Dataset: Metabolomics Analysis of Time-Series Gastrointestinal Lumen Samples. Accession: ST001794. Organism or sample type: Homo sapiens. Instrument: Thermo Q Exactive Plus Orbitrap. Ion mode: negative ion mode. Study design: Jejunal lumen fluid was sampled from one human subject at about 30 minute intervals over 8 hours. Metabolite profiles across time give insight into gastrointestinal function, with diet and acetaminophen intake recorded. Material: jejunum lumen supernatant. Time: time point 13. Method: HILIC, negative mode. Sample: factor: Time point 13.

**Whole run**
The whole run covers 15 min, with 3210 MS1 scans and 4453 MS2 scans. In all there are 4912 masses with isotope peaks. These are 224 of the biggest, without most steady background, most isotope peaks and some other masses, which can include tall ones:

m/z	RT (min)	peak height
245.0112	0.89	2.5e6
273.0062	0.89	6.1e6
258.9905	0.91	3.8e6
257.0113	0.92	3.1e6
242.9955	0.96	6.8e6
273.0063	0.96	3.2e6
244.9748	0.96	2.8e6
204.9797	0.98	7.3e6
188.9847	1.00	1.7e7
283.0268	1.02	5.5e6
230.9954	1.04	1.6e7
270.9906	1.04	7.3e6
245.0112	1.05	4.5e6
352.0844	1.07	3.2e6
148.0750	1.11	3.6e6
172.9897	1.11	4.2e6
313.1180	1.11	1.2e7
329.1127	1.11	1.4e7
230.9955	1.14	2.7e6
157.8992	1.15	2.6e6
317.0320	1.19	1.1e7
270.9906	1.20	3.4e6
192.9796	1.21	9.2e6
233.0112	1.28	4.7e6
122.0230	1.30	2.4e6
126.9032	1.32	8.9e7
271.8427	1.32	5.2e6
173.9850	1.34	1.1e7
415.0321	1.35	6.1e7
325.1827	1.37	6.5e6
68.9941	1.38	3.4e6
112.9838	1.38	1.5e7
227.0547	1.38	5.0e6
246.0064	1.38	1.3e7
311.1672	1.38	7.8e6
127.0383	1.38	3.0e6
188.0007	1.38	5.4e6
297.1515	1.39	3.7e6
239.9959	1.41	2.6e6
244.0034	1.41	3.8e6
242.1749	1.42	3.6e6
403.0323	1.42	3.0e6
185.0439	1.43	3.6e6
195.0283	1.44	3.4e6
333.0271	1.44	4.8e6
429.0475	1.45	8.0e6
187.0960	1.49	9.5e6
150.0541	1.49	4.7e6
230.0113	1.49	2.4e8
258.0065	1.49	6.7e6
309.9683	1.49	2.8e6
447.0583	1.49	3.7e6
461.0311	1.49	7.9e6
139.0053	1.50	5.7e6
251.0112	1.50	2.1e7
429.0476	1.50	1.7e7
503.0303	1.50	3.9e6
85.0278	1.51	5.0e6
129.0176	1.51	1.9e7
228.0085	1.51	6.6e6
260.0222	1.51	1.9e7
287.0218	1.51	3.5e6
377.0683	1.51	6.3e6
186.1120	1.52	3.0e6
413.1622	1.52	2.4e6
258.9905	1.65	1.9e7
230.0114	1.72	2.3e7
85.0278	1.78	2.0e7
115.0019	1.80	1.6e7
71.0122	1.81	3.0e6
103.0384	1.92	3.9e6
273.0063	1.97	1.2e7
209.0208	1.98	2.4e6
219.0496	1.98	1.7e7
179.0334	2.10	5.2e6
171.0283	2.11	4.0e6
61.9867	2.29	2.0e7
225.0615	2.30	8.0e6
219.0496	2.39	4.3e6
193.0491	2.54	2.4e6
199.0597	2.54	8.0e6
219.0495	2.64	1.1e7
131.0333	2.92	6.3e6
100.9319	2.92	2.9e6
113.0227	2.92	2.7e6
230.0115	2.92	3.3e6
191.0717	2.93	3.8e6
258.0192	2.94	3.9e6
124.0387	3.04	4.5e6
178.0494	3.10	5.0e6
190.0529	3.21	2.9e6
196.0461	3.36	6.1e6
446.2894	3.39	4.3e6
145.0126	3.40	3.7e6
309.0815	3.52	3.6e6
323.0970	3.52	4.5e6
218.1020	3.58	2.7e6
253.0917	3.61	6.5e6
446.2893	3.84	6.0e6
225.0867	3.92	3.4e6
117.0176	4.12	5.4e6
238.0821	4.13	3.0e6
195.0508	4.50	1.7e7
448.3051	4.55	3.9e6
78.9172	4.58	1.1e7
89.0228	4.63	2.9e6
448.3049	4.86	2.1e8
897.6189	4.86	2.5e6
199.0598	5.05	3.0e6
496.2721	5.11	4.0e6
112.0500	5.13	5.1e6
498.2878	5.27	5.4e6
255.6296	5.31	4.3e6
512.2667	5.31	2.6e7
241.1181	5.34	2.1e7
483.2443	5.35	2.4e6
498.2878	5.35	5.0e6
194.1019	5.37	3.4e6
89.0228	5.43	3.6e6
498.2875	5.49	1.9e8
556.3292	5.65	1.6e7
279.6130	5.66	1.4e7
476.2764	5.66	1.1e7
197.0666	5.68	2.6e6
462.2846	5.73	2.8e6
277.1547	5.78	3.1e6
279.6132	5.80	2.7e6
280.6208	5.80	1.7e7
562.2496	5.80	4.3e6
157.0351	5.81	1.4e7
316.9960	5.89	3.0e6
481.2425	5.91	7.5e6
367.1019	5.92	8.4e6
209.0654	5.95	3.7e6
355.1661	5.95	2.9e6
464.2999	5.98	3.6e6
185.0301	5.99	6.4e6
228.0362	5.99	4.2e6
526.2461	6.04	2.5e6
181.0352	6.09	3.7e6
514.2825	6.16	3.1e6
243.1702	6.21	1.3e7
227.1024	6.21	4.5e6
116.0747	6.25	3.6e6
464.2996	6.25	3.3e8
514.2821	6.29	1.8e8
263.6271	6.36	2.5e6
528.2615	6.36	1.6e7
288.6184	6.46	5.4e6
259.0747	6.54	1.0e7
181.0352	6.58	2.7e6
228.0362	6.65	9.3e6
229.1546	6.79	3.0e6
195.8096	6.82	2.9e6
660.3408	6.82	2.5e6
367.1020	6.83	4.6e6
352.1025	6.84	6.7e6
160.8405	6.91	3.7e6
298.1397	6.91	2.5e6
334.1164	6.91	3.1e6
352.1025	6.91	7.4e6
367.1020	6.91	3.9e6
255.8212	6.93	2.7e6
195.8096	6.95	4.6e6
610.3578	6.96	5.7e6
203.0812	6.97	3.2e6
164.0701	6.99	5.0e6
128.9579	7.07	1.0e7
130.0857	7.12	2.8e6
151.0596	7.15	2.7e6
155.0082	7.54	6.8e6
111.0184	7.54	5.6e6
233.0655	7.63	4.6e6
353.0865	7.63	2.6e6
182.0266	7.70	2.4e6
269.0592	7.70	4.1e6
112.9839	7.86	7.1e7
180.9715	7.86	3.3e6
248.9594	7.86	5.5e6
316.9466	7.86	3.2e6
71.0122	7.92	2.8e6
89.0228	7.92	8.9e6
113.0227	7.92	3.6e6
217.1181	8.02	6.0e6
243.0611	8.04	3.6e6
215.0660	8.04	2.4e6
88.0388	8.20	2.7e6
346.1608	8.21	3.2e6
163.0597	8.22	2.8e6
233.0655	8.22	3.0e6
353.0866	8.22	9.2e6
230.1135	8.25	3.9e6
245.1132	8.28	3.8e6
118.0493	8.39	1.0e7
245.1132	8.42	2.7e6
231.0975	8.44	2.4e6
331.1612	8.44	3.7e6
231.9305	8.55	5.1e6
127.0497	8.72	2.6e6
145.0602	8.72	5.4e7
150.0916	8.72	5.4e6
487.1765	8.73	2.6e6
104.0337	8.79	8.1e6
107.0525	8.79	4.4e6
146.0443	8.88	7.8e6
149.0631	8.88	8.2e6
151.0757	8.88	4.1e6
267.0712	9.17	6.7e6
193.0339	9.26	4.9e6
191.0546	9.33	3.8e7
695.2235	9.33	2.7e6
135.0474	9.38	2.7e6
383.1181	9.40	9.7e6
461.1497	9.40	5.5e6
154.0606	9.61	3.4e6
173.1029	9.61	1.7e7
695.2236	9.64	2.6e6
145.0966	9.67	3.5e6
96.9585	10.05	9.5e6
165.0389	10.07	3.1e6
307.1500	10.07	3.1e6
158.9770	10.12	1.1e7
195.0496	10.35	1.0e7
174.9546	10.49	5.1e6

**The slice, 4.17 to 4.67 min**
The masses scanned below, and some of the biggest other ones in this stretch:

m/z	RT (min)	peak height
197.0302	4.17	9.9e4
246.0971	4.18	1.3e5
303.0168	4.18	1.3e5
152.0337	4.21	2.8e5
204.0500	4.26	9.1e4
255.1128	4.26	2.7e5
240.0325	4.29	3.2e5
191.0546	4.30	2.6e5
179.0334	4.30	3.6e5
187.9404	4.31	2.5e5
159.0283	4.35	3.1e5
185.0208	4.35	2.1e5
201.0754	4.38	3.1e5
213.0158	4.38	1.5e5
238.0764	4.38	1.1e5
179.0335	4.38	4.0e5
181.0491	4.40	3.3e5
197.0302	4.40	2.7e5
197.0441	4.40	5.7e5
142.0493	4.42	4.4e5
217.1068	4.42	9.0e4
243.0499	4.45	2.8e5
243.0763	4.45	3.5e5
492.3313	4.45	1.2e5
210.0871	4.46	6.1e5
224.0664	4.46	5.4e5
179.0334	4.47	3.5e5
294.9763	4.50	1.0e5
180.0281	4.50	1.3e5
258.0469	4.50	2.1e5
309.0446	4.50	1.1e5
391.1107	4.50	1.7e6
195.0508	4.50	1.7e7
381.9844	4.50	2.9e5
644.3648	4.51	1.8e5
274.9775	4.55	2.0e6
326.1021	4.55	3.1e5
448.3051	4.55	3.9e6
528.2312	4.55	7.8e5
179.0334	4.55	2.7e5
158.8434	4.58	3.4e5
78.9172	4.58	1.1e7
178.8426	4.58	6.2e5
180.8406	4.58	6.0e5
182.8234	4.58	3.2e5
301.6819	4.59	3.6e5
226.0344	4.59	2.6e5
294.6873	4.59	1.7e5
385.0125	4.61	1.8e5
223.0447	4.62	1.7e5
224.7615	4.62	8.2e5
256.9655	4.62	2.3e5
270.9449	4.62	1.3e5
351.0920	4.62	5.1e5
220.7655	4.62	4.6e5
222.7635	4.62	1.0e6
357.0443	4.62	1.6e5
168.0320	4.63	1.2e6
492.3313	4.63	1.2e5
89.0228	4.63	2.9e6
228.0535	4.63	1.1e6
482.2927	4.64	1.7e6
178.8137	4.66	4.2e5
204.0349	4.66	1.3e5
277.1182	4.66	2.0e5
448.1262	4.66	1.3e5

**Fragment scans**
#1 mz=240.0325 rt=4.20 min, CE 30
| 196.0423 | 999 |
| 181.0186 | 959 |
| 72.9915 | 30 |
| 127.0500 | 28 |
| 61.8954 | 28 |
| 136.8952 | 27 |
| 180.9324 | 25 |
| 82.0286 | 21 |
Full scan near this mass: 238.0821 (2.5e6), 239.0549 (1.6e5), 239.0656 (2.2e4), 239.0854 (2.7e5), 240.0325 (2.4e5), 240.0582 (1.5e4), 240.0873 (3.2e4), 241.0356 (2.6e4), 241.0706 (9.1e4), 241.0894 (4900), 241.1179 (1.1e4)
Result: Tentative composition C10H10NO4S-. Confidence 0.63.
Annotated peaks:
  196.0423 C9H10NO2S- (loss of CO2)

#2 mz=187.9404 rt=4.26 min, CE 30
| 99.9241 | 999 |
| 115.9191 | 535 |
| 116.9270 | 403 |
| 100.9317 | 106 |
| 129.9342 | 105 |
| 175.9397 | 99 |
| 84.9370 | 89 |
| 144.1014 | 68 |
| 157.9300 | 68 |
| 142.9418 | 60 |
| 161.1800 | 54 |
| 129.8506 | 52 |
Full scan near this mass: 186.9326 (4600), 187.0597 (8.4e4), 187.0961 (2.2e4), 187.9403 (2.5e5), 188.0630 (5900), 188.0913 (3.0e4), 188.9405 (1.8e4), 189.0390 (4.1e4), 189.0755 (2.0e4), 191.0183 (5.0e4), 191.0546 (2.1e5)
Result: Likely inorganic or metal-containing ion. Confidence 0.80.

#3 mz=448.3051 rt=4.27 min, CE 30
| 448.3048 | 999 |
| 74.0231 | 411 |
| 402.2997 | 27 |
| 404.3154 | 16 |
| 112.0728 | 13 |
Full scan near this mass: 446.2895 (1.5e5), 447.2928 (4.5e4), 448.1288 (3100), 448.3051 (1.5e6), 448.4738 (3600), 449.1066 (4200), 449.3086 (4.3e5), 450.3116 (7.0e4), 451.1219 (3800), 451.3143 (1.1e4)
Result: The ion is C26H42NO5-. Confidence 1.00. Class: Steroids and steroid derivatives.
Annotated peaks:
  74.0231 C2H4NO2-
  402.2997 C25H40NO3- (loss of CH2O2)
  448.3048 C26H42NO5- (precursor)

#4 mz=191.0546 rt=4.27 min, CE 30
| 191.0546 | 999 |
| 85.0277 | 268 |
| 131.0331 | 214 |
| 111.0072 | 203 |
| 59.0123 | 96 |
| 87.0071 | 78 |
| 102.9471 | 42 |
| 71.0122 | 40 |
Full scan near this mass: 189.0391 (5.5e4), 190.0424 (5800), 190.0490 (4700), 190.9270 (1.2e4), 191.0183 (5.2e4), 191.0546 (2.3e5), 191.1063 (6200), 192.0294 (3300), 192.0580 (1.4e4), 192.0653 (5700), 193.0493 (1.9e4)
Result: Tentative composition C7H11O6-. Confidence 0.50.
Annotated peaks:
  59.0123 C2H3O2-
  71.0122 C3H3O2-
  85.0277 C4H5O2-
  87.0071 C3H3O3-
  111.0072 C5H3O3-
  131.0331 C5H7O4- (loss of C2H4O2)
  191.0546 C7H11O6- (precursor)

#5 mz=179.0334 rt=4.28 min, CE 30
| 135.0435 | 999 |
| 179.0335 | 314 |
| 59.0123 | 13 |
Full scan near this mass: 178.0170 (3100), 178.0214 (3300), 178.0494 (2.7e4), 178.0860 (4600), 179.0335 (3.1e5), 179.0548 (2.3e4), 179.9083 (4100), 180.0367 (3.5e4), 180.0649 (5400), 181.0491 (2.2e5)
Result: C9H7O4-; most likely C9H8O4 as [M-H]-. No structure assigned. This scan alone may not settle the call. Confidence 0.85.
Annotated peaks:
  135.0435 C8H7O2- (loss of CO2)
  179.0335 C9H7O4- (precursor)
Candidates for C9H8O4 [M-H]-, with the chance of each:
  Phenylmalonic acid, O=C(O)C(C(=O)O)c1ccccc1 0.14
  Caffeic acid, O=C(O)C=Cc1ccc(O)c(O)c1 0.07
  COC(=O)c1ccc(C(=O)O)cc1 0.07
  Umbellic acid, O=C(O)C=Cc1ccc(O)cc1O 0.05
  Homophthalic acid, O=C(O)Cc1ccccc1C(=O)O 0.05
  something else 0.62

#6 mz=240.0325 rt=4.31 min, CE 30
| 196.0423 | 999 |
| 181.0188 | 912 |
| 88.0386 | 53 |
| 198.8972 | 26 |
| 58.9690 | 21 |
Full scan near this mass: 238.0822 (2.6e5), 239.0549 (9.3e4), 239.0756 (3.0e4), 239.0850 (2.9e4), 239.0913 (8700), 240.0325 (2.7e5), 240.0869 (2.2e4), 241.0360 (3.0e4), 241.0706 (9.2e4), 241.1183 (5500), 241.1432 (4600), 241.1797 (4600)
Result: C10H10NO4S-; most likely C10H11NO4S as [M-H]-. No structure assigned. Confidence 0.83.
Annotated peaks:
  88.0386 C3H6NO2-
  196.0423 C9H10NO2S- (loss of CO2)

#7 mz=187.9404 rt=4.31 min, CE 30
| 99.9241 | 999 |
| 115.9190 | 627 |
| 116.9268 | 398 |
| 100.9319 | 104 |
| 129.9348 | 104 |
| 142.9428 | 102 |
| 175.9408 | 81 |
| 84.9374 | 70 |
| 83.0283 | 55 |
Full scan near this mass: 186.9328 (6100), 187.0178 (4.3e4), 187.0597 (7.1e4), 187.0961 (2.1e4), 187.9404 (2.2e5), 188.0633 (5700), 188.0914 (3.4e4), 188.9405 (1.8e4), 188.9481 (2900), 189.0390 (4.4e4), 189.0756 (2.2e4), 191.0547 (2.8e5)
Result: Likely inorganic or metal-containing ion. Confidence 0.80.

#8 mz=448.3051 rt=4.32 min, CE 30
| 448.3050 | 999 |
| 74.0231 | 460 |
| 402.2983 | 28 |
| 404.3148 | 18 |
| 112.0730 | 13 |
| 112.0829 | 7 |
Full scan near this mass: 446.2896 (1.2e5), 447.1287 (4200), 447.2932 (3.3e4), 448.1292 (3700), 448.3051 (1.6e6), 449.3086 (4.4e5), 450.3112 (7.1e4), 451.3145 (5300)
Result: The ion is C26H42NO5-. Confidence 1.00.
Annotated peaks:
  74.0231 C2H4NO2-
  402.2983 C25H40NO3- (loss of CH2O2)
  404.3148 C25H42NO3- (loss of CO2)
  448.3050 C26H42NO5- (precursor)

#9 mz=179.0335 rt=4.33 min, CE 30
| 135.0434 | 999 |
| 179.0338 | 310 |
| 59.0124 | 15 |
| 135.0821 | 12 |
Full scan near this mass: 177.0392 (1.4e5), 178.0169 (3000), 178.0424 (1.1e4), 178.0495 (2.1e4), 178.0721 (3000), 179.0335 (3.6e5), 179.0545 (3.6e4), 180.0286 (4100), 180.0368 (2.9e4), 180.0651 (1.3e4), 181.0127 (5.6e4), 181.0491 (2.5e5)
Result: C9H7O4-; most likely C9H8O4 as [M-H]-. No structure assigned. Confidence 0.91.
Annotated peaks:
  135.0434 C8H7O2- (loss of CO2)
  179.0338 C9H7O4- (precursor)
Candidates for C9H8O4 [M-H]-, with the chance of each:
  Phenylmalonic acid, O=C(O)C(C(=O)O)c1ccccc1 0.15
  Caffeic acid, O=C(O)C=Cc1ccc(O)c(O)c1 0.08
  COC(=O)c1ccc(C(=O)O)cc1 0.08
  Umbellic acid, O=C(O)C=Cc1ccc(O)cc1O 0.06
  Homophthalic acid, O=C(O)Cc1ccccc1C(=O)O 0.05
  something else 0.58

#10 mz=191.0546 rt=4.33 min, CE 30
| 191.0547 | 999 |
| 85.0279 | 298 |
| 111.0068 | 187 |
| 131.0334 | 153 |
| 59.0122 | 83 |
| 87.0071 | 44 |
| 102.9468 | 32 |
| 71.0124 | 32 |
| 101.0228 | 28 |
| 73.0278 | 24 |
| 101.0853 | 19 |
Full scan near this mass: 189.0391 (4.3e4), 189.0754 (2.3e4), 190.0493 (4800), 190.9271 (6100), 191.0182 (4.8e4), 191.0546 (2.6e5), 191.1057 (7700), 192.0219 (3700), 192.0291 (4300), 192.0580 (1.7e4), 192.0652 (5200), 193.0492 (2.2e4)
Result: Tentative composition C7H11O6-. Confidence 0.50.
Annotated peaks:
  59.0122 C2H3O2-
  71.0124 C3H3O2-
  73.0278 C3H5O2-
  85.0279 C4H5O2-
  87.0071 C3H3O3-
  101.0228 C4H5O3- (loss of C3H6O3)
  111.0068 C5H3O3-
  131.0334 C5H7O4- (loss of C2H4O2)
  191.0547 C7H11O6- (precursor)

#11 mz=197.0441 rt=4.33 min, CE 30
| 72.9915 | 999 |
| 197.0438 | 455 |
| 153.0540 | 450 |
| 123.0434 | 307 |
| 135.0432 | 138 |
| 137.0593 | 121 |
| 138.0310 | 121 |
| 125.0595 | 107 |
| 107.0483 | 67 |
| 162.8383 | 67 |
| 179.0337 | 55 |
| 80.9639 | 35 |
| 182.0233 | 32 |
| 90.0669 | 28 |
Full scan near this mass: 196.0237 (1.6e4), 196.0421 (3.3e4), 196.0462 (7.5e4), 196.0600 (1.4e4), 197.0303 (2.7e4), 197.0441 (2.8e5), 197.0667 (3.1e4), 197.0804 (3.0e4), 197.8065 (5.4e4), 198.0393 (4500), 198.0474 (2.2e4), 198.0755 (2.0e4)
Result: The ion is C9H9O5-. Confidence 0.97.
Annotated peaks:
  72.9915 C2HO3-
  107.0483 C7H7O- (loss of C2H2O4)
  123.0434 C7H7O2- (loss of C2H2O3)
  125.0595 C7H9O2- (loss of C2O3)
  135.0432 C8H7O2- (loss of CH2O3)
  153.0540 C8H9O3- (loss of CO2)
  179.0337 C9H7O4- (loss of H2O)
  197.0438 C9H9O5- (precursor)

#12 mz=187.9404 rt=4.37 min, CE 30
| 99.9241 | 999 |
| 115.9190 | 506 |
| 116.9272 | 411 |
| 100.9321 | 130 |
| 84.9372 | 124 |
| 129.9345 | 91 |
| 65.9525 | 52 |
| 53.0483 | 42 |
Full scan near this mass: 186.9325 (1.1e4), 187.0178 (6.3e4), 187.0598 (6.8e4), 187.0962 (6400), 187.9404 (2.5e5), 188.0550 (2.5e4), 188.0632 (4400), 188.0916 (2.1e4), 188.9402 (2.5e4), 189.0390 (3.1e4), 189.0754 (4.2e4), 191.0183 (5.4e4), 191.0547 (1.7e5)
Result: Likely inorganic or metal-containing ion. Confidence 0.80.

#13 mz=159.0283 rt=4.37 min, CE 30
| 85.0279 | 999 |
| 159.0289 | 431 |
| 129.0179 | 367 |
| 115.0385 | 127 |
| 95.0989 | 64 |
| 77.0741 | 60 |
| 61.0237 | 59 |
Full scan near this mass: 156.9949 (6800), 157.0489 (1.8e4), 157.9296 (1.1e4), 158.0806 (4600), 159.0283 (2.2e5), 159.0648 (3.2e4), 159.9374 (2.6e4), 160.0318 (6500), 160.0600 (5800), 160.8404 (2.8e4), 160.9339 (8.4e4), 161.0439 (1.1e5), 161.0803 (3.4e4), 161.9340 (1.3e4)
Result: The ion is C6H7O5-. Confidence 0.94.
Annotated peaks:
  85.0279 C4H5O2- (loss of C2H2O3)
  115.0385 C5H7O3- (loss of CO2)
  129.0179 C5H5O4- (loss of CH2O)
  159.0289 C6H7O5- (precursor)

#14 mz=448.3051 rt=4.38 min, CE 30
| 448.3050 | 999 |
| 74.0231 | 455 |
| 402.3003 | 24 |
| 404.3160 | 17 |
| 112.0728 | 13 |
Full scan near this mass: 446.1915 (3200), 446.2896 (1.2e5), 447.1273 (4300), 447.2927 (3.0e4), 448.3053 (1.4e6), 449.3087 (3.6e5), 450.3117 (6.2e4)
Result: The ion is C26H42NO5-. Confidence 1.00. Class: Steroids and steroid derivatives.
Annotated peaks:
  74.0231 C2H4NO2-
  402.3003 C25H40NO3- (loss of CH2O2)
  448.3050 C26H42NO5- (precursor)

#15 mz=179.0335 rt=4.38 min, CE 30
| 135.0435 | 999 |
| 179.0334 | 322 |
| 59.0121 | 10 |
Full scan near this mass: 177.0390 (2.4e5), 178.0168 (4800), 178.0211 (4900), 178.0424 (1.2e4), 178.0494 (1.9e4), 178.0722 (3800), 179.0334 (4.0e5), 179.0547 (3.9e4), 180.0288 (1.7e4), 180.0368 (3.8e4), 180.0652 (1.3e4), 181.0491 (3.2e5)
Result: C9H7O4-; most likely C9H8O4 as [M-H]-. No structure assigned. This scan alone may not settle the call. Confidence 0.85.
Annotated peaks:
  135.0435 C8H7O2- (loss of CO2)
  179.0334 C9H7O4- (precursor)
Candidates for C9H8O4 [M-H]-, with the chance of each:
  Phenylmalonic acid, O=C(O)C(C(=O)O)c1ccccc1 0.14
  Caffeic acid, O=C(O)C=Cc1ccc(O)c(O)c1 0.07
  COC(=O)c1ccc(C(=O)O)cc1 0.07
  Umbellic acid, O=C(O)C=Cc1ccc(O)cc1O 0.05
  Homophthalic acid, O=C(O)Cc1ccccc1C(=O)O 0.05
  something else 0.62

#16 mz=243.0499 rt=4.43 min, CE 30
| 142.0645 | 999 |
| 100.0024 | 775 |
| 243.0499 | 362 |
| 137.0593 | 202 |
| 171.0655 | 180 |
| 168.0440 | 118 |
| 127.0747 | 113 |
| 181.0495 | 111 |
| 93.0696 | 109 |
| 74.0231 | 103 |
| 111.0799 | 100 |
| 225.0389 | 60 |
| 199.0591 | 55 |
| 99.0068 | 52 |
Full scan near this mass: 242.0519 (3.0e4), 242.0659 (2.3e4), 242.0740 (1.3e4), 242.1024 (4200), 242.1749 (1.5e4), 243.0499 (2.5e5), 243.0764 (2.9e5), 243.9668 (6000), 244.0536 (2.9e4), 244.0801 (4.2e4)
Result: The ion is C10H11O7-. This scan alone may not settle the call. The spectrum may be mixed.

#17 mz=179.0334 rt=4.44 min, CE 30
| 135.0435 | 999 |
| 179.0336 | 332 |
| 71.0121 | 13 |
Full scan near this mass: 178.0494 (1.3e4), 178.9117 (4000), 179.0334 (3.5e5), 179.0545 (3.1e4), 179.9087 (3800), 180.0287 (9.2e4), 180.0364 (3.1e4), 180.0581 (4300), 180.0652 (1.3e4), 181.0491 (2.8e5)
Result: C9H7O4-; most likely C9H8O4 as [M-H]-. No structure assigned. Confidence 0.88.
Annotated peaks:
  135.0435 C8H7O2- (loss of CO2)
  179.0336 C9H7O4- (precursor)

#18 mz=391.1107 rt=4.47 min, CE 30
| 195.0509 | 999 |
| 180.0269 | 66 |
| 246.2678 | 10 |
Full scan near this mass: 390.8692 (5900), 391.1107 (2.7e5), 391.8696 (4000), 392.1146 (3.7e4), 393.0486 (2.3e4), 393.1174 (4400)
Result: Tentative composition C14H15N8O6-. Confidence 0.81.
Annotated peaks:
  195.0509 C7H7N4O3-

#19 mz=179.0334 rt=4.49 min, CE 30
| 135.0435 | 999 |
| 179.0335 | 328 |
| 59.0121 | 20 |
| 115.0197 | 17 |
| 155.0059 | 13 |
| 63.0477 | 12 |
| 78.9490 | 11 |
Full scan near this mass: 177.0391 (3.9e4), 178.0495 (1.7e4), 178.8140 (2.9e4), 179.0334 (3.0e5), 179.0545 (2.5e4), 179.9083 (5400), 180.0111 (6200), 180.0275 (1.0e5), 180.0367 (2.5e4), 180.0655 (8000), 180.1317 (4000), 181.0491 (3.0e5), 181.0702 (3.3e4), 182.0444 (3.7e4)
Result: C9H7O4-; most likely C9H8O4 as [M-H]-. No structure assigned. This scan alone may not settle the call. Confidence 0.71.
Annotated peaks:
  135.0435 C8H7O2- (loss of CO2)
  179.0335 C9H7O4- (precursor)
Candidates for C9H8O4 [M-H]-, with the chance of each:
  Phenylmalonic acid, O=C(O)C(C(=O)O)c1ccccc1 0.13
  Caffeic acid, O=C(O)C=Cc1ccc(O)c(O)c1 0.06
  something else 0.81

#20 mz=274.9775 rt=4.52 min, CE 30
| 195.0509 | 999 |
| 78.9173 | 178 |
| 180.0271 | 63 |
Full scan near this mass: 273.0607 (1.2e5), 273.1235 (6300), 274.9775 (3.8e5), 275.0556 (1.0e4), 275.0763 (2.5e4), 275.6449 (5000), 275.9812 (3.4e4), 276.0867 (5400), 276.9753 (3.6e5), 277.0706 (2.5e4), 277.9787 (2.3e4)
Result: Tentative composition C6H12BrO7-. Another ion of the same compound would help confirm this.

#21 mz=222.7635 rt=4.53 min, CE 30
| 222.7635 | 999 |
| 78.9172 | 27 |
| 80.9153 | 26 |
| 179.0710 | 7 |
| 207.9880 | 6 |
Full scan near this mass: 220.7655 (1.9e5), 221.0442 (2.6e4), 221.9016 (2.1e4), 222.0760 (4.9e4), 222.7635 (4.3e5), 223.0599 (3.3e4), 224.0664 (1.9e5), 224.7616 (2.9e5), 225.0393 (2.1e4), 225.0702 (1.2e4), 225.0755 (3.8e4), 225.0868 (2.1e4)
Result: Likely inorganic or metal-containing ion. Confidence 0.65.

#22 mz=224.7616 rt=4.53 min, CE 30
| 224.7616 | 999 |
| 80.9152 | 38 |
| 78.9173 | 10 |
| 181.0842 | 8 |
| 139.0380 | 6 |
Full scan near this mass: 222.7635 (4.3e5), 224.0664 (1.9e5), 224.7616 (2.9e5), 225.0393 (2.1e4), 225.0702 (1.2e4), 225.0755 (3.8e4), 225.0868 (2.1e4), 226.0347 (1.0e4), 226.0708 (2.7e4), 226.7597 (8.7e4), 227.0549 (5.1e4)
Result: Likely inorganic or metal-containing ion. Confidence 0.65.

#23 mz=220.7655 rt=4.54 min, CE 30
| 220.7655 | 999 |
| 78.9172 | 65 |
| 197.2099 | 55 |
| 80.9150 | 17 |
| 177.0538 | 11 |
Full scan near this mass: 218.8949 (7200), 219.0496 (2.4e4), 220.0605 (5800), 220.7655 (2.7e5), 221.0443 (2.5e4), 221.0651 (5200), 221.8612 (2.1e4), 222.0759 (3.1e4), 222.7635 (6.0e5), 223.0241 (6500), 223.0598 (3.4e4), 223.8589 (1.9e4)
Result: Likely inorganic or metal-containing ion. This scan alone may not settle the call. Confidence 0.78.

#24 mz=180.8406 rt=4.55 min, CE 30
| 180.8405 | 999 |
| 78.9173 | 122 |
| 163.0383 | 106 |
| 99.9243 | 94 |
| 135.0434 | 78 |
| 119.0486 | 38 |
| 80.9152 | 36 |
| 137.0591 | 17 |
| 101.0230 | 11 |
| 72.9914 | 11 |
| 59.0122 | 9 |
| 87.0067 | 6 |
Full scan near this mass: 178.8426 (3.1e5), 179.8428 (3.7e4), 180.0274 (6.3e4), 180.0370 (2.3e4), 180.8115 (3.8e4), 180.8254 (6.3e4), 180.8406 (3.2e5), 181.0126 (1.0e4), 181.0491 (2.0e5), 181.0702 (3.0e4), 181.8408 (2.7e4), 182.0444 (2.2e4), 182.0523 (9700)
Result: No formula scored well. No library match. The spectrum may be mixed.

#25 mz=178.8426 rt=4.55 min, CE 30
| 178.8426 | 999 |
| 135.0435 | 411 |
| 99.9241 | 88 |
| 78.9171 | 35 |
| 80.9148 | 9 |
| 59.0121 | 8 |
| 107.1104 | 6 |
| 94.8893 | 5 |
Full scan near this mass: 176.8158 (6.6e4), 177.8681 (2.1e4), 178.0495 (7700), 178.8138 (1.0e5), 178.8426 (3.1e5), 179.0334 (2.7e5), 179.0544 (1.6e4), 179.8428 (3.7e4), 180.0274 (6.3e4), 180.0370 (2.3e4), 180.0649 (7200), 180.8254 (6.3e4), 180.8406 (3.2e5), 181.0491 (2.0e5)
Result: Likely inorganic or metal-containing ion. Confidence 0.80. The spectrum may be mixed.

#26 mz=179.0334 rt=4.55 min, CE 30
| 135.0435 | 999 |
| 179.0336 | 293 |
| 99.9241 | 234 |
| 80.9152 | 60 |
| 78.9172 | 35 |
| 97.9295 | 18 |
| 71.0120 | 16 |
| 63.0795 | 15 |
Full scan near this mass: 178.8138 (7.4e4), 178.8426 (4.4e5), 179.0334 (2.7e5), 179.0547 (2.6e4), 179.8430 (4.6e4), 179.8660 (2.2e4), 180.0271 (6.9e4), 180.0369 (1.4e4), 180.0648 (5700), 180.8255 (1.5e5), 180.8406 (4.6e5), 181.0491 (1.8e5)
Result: C9H7O4-; most likely C9H8O4 as [M-H]-. No structure assigned. Confidence 0.77. The spectrum may be mixed.
Annotated peaks:
  135.0435 C8H7O2- (loss of CO2)
  179.0336 C9H7O4- (precursor)
Candidates for C9H8O4 [M-H]-, with the chance of each:
  Phenylmalonic acid, O=C(O)C(C(=O)O)c1ccccc1 0.16
  Caffeic acid, O=C(O)C=Cc1ccc(O)c(O)c1 0.08
  something else 0.76

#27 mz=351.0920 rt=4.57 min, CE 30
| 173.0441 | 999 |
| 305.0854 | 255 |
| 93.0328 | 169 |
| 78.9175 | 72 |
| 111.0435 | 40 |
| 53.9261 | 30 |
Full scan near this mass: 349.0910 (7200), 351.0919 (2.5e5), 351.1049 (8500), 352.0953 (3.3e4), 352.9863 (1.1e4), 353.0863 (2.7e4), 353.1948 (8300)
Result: Tentative composition C13H19O11-. Confidence 0.64.
Annotated peaks:
  93.0328 C6H5O-
  111.0435 C6H7O2-
  173.0441 C7H9O5-
  305.0854 C12H17O9- (loss of CH2O2)

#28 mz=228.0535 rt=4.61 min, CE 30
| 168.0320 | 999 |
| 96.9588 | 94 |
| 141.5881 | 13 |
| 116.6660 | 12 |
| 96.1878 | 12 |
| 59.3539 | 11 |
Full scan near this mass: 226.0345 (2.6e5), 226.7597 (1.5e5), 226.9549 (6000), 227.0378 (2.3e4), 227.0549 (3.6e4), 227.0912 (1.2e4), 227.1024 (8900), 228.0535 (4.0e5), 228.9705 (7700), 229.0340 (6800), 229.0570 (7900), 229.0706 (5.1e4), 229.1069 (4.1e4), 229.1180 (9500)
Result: The ion is C6H14NO6S-. Confidence 1.00. Class: Organic sulfuric acids and derivatives.
Annotated peaks:
  96.9588 HO4S-
  168.0320 C4H10NO4S- (loss of C2H4O2)

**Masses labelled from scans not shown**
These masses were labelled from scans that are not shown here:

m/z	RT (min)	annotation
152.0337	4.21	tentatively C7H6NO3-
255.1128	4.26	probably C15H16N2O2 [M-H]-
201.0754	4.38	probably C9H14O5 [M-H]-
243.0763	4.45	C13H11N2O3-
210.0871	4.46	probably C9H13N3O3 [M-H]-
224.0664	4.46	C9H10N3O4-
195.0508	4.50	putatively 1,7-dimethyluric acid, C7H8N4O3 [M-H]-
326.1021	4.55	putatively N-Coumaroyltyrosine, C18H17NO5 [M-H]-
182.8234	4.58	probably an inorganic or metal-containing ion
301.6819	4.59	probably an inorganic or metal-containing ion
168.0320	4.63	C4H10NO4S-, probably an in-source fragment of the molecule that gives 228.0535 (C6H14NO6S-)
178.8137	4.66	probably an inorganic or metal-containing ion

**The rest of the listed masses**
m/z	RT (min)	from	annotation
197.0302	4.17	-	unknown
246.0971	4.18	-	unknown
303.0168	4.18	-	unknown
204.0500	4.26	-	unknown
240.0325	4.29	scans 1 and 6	probably C10H11NO4S [M-H]-
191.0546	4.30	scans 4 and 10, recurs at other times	tentatively C7H11O6- (perhaps background, or a peak's tail)
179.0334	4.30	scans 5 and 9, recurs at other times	probably C9H8O4 [M-H]- (perhaps background, or a peak's tail)
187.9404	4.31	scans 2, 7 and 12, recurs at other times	probably an inorganic or metal-containing ion (perhaps background, or a peak's tail)
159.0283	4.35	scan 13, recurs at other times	C6H7O5- (perhaps background, or a peak's tail)
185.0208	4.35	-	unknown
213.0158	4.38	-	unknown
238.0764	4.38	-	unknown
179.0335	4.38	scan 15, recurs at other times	probably C9H8O4 [M-H]- (perhaps background, or a peak's tail)
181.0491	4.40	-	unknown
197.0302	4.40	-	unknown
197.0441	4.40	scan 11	C9H9O5-
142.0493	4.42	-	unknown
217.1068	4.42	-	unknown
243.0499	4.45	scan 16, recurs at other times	probably C10H11O7- (the spectrum may be mixed) (perhaps background, or a peak's tail)
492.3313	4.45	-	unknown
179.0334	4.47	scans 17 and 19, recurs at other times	probably C9H8O4 [M-H]- (perhaps background, or a peak's tail)
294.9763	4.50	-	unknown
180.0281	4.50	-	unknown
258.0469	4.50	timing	probably [M+NO3]- of the molecule that gives 195.0508 (putatively 1,7-dimethyluric acid)
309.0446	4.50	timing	probably [M+CF3COO]- of the molecule that gives 195.0508 (putatively 1,7-dimethyluric acid)
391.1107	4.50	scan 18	tentatively C14H15N8O6-
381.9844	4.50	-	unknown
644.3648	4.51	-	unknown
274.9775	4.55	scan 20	tentatively C6H12BrO7-
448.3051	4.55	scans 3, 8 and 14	C26H42NO5-
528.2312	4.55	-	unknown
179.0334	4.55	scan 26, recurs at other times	probably C9H8O4 [M-H]- (the spectrum may be mixed) (perhaps background, or a peak's tail)
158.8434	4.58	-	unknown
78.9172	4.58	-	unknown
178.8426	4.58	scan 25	probably an inorganic or metal-containing ion
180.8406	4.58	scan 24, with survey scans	probably an isotope peak of 178.8426
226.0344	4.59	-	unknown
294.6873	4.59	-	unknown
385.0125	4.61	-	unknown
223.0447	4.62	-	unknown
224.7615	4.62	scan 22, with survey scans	probably an isotope peak of 222.7635
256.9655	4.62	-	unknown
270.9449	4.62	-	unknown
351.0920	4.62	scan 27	tentatively C13H19O11-
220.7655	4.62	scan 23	probably an inorganic or metal-containing ion
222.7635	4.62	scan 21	probably an inorganic or metal-containing ion
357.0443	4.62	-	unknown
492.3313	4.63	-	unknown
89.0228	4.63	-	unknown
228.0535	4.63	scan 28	C6H14NO6S-
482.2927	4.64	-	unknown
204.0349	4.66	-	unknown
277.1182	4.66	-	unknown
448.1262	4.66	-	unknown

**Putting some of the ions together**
- At 4.50 min, 3 masses probably come from one molecule, putatively 1,7-dimethyluric acid (C7H8N4O3): 195.0508 [M-H]-, 258.0469 [M+NO3]- and 309.0446 [M+CF3COO]-.